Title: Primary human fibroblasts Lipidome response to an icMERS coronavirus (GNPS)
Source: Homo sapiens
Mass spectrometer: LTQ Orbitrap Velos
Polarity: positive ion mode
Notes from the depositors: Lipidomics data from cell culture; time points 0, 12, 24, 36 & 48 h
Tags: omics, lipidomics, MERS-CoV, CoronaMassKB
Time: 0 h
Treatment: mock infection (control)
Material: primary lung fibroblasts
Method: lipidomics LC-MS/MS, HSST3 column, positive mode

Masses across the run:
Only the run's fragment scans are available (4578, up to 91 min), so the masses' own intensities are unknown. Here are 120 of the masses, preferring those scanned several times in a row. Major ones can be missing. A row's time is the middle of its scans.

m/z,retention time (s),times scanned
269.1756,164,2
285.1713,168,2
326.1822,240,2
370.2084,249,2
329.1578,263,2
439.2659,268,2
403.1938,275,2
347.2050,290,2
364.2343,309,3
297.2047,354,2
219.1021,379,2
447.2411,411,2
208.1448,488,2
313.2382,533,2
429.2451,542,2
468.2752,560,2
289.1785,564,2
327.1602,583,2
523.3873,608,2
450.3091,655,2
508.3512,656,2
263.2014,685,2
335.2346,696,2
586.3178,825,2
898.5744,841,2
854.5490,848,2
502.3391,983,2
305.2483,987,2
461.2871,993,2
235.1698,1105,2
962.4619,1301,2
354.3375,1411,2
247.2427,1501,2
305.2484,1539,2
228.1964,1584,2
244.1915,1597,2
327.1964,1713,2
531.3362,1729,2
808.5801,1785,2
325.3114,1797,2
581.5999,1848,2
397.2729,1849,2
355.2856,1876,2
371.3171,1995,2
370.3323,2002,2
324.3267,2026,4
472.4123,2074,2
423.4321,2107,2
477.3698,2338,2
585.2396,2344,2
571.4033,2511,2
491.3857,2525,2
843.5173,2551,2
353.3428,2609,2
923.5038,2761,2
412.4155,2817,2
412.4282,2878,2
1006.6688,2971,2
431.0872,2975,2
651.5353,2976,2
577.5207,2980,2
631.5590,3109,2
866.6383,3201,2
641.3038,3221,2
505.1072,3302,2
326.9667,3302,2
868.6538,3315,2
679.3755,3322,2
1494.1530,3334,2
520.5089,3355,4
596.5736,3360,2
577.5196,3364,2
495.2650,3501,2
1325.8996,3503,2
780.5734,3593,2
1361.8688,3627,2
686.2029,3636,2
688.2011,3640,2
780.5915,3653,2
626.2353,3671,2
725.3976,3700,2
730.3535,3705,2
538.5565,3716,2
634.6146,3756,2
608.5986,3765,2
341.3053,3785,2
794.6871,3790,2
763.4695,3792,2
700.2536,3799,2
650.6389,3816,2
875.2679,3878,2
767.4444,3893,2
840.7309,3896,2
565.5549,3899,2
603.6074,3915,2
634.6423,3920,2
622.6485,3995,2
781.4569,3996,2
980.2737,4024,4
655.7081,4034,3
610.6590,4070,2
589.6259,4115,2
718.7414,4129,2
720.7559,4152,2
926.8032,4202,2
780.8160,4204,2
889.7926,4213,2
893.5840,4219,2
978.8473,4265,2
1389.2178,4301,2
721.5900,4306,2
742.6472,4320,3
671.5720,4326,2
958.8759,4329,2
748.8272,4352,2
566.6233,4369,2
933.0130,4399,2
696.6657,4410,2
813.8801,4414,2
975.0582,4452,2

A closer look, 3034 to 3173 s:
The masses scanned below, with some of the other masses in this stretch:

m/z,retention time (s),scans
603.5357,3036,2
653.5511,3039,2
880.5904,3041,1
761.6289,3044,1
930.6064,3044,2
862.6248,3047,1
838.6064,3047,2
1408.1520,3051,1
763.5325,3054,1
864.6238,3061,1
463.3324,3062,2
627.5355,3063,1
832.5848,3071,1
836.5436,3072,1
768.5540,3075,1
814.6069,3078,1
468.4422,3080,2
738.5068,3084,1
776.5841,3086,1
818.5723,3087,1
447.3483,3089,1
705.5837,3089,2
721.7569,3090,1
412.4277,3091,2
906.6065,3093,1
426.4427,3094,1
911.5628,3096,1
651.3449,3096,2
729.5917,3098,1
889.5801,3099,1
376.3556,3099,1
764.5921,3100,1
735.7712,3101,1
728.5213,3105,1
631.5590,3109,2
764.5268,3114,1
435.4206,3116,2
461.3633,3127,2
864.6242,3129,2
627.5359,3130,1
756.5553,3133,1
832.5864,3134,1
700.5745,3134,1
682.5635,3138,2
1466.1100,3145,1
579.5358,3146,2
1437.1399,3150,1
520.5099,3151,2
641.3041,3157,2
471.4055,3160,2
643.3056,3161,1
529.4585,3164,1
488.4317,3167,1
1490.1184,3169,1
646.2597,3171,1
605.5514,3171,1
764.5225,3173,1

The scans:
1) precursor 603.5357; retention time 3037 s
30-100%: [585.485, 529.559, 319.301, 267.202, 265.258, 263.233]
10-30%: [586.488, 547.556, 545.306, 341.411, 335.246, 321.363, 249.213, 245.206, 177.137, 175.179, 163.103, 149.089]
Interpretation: Ion formula probably C39H71O4+.

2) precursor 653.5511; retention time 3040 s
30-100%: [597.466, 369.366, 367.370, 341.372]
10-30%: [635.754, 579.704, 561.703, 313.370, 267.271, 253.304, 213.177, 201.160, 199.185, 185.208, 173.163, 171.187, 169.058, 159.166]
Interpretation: Ion formula C43H73O4+; adduct and structure open. A better scan would help confirm this. Much of the strong signal is not assigned to this ion.

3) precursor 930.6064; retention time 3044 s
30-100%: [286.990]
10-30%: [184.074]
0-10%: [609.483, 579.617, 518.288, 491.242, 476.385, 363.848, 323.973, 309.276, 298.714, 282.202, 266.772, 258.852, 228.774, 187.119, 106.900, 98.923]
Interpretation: Ion formula probably C49H89NO13P+. Another ion of the same compound would help confirm this. Estimated probability 0.81.
Peaks:
- m/z 184.074 C5H15NO4P+
- m/z 323.973 C8H7NO11P+
- m/z 476.385 C26H55NO4P+
- m/z 518.288 C25H45NO8P+
- m/z 609.483 C33H70O7P+

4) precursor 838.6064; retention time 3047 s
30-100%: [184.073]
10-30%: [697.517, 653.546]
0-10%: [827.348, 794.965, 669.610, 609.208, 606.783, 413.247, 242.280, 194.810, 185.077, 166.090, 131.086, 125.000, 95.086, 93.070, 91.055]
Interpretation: By mass alone: 131.086 C10H11+, 95.086 C7H11+, 93.070 C7H9+, 91.055 C7H7+.

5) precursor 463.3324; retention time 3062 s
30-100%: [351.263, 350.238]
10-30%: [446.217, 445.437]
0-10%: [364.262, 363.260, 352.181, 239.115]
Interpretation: Ion formula C30H43N2O2+; adduct and structure open. A better scan would help confirm this.

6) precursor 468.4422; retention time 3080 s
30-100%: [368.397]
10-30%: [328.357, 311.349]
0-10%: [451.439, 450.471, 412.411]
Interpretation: Ion formula probably C29H58NO3+. A better scan would help confirm this. Much of the strong signal is not assigned to this ion.

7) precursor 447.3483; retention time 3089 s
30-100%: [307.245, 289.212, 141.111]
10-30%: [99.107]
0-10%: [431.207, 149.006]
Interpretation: Ion formula probably C28H47O4+. Much of the strong signal is not assigned to this ion.

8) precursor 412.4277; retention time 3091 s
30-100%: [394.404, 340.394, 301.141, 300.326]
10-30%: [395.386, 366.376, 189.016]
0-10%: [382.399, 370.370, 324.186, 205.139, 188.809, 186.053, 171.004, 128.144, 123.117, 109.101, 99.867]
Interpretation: By mass alone: 123.117 C9H15+, 109.101 C8H13+.

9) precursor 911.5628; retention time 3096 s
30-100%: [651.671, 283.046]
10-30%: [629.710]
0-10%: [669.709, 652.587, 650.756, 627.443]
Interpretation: Ion formula C49H84O13P+; adduct and structure open. A better scan would help confirm this. Much of the strong signal is not assigned to this ion.

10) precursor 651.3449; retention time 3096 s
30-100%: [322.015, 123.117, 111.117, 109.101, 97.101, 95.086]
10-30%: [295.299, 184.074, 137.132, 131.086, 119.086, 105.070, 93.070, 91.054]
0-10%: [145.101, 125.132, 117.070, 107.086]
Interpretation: By mass alone: 145.101 C11H13+, 137.132 C10H17+, 131.086 C10H11+, 125.132 C9H17+, 123.117 C9H15+, 119.086 C9H11+, 117.070 C9H9+, 111.117 C8H15+, 109.101 C8H13+, 107.086 C8H11+, 105.070 C8H9+, 97.101 C7H13+, 95.086 C7H11+, 93.070 C7H9+, 91.054 C7H7+.

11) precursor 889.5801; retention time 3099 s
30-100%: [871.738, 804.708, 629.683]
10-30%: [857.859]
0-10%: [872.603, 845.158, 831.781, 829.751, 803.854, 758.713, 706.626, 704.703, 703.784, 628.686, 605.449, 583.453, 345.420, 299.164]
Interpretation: Ion formula probably C47H86O13P+. A better scan would help confirm this. Much of the strong signal is not assigned to this ion.

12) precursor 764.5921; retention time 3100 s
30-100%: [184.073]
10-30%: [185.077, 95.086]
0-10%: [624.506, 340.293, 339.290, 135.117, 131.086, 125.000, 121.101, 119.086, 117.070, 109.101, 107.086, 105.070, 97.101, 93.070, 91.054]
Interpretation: By mass alone: 121.101 C9H13+, 109.101 C8H13+, 95.086 C7H11+, 93.070 C7H9+, 91.054 C7H7+.

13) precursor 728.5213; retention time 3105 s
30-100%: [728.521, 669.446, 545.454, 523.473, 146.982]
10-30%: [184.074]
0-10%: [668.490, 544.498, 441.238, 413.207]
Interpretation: Likely formula C38H76NO8P ([M+Na]+, ion C38H76NNaO8P+). Estimated probability 0.90. Likely class: Glycerophospholipids.
Peaks:
- m/z 146.982 C2H5NaO4P+
- m/z 669.446 C35H67NaO8P+ (C3H9N lost)
- m/z 728.521 C38H76NNaO8P+ (precursor)

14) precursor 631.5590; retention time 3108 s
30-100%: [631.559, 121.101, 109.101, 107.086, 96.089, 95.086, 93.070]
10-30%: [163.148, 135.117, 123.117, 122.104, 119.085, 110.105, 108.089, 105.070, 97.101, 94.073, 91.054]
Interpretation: By mass alone: 163.148 C12H19+, 135.117 C10H15+, 123.117 C9H15+, 121.101 C9H13+, 119.085 C9H11+, 109.101 C8H13+, 107.086 C8H11+, 105.070 C8H9+, 97.101 C7H13+, 95.086 C7H11+, 93.070 C7H9+, 91.054 C7H7+.

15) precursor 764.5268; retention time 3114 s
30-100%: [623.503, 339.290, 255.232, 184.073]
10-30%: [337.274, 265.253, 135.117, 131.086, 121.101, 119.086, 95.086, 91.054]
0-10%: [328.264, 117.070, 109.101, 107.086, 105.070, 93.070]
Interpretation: Ion formula probably C43H75NO8P+. A better scan would help confirm this. Estimated probability 0.78.
Peaks:
- m/z 91.054 C7H7+
- m/z 93.070 C7H9+
- m/z 95.086 C7H11+
- m/z 105.070 C8H9+
- m/z 107.086 C8H11+
- m/z 109.101 C8H13+
- m/z 117.070 C9H9+
- m/z 119.086 C9H11+
- m/z 121.101 C9H13+
- m/z 131.086 C10H11+
- m/z 135.117 C10H15+
- m/z 184.073 C5H15NO4P+
- m/z 255.232 C16H31O2+
- m/z 265.253 C18H33O+
- m/z 328.264 C22H34NO+
- m/z 337.274 C21H37O3+
- m/z 339.290 C21H39O3+
- m/z 623.503 C41H67O4+

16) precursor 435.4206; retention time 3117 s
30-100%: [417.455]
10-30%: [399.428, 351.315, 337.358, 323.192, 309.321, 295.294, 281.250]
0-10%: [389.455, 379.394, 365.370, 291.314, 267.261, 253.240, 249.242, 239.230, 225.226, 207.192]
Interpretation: Ion formula C29H55O2+; adduct and structure open. A better scan would help confirm this. Much of the strong signal is not assigned to this ion.

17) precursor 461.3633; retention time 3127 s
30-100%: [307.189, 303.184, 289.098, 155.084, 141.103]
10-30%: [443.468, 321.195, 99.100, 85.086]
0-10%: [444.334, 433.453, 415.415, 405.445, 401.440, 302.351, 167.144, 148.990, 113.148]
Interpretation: Ion formula C29H49O4+; adduct and structure open. A better scan would help confirm this. Much of the strong signal is not assigned to this ion.

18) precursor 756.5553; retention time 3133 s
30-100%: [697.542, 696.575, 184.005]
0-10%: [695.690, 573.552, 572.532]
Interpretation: Ion formula probably C42H79NO8P+. A better scan would help confirm this.

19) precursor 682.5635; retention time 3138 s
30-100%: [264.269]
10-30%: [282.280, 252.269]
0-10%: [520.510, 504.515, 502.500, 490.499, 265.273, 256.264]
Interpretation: Tentatively the lipid HexCer 34:1;O2 (C40H77NO8, [M+H-H2O]+). Estimated probability 0.50.
Peaks:
- m/z 252.269 C17H34N+
- m/z 264.269 C18H34N+
- m/z 282.280 C18H36NO+
- m/z 504.515 C34H66NO+
- m/z 520.510 C34H66NO2+

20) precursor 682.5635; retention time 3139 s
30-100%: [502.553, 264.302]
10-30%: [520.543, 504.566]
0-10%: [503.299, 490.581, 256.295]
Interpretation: Ion formula C40H76NO7+; adduct and structure open. A better scan would help confirm this.

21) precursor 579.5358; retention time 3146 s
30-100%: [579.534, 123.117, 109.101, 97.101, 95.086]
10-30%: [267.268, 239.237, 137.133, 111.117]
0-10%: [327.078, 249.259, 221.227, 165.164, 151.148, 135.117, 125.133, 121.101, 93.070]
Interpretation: Ion formula probably C37H71O4+.
Peaks:
- m/z 95.086 C7H11+
- m/z 97.101 C7H13+
- m/z 109.101 C8H13+
- m/z 111.117 C8H15+
- m/z 123.117 C9H15+
- m/z 125.133 C9H17+
- m/z 137.133 C10H17+
- m/z 151.148 C11H19+
- m/z 165.164 C12H21+
- m/z 221.227 C16H29+
- m/z 239.237 C16H31O+
- m/z 267.268 C18H35O+
- m/z 579.534 C37H71O4+ (precursor)

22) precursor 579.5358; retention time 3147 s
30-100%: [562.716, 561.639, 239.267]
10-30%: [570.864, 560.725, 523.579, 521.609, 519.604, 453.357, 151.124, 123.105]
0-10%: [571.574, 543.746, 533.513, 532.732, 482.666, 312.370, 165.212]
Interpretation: Ion formula C37H71O4+; adduct and structure open. A better scan would help confirm this.

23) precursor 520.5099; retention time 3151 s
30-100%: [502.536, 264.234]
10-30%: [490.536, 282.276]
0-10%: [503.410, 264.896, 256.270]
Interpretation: Ion formula C34H66NO2+; adduct and structure open. A better scan would help confirm this. Much of the strong signal is not assigned to this ion.

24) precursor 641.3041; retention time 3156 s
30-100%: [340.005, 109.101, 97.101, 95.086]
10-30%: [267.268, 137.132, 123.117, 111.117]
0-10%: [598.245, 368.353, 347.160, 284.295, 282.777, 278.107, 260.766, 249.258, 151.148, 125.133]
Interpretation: By mass alone: 151.148 C11H19+, 137.132 C10H17+, 123.117 C9H15+, 111.117 C8H15+, 109.101 C8H13+, 97.101 C7H13+, 95.086 C7H11+.

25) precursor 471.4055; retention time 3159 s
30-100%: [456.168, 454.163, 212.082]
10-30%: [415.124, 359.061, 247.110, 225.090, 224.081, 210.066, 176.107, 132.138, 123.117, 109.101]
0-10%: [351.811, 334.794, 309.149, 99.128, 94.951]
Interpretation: Ion formula probably C28H55O5+. A better scan would help confirm this.

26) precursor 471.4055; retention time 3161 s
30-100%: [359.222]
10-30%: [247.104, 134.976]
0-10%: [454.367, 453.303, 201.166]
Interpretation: Ion formula probably C28H55O5+. A better scan would help confirm this. Much of the strong signal is not assigned to this ion.

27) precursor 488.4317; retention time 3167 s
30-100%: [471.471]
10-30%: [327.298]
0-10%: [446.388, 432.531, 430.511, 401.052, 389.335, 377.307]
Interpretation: Ion formula probably C28H58NO5+. A better scan would help confirm this. Much of the strong signal is not assigned to this ion.

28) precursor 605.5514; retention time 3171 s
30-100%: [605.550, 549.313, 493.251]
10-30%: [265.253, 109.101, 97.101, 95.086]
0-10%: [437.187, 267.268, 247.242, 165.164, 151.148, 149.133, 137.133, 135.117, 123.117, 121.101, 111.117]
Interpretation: Ion formula probably C39H73O4+.

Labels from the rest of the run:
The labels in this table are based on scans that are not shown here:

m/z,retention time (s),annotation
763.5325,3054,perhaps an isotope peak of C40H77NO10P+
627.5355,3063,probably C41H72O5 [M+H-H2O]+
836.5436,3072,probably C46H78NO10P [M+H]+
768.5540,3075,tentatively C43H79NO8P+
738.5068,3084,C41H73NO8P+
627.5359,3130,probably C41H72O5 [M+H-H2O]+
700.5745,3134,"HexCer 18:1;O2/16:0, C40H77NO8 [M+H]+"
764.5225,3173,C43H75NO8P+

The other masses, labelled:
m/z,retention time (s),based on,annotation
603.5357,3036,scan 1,tentatively C39H71O4+
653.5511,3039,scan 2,probably C43H73O4+ (the spectrum may be mixed)
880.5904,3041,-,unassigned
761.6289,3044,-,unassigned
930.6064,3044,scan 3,tentatively C49H89NO13P+
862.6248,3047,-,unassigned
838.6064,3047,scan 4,unassigned
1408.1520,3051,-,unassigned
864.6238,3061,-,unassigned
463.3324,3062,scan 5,probably C30H43N2O2+
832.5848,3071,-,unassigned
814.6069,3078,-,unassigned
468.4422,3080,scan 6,tentatively C29H58NO3+ (the spectrum may be mixed)
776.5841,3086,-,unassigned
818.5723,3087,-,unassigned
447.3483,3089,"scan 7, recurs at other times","tentatively C28H47O4+ (the spectrum may be mixed) (perhaps background, or a peak's tail)"
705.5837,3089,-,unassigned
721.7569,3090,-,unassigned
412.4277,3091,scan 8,unassigned
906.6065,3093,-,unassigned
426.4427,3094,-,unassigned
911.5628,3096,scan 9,probably C49H84O13P+ (the spectrum may be mixed)
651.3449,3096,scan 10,unassigned
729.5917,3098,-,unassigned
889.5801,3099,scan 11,tentatively C47H86O13P+ (the spectrum may be mixed)
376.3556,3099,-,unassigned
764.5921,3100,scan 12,unassigned
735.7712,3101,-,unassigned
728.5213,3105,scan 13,probably C38H76NO8P [M+Na]+
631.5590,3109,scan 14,unassigned
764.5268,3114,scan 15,tentatively C43H75NO8P+
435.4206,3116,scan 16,probably C29H55O2+ (the spectrum may be mixed)
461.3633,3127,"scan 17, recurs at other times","probably C29H49O4+ (the spectrum may be mixed) (perhaps background, or a peak's tail)"
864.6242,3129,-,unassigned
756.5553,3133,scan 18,tentatively C42H79NO8P+
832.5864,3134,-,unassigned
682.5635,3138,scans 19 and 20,"tentatively HexCer 34:1;O2, C40H77NO8 [M+H-H2O]+"
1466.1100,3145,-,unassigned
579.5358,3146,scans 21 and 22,tentatively C37H71O4+
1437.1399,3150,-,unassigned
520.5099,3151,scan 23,probably C34H66NO2+ (the spectrum may be mixed)
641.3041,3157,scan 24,unassigned
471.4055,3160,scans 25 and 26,tentatively C28H55O5+
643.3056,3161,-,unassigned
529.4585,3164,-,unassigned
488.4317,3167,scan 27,tentatively C28H58NO5+ (the spectrum may be mixed)
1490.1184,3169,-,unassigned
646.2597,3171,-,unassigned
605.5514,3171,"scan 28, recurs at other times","tentatively C39H73O4+ (perhaps background, or a peak's tail)"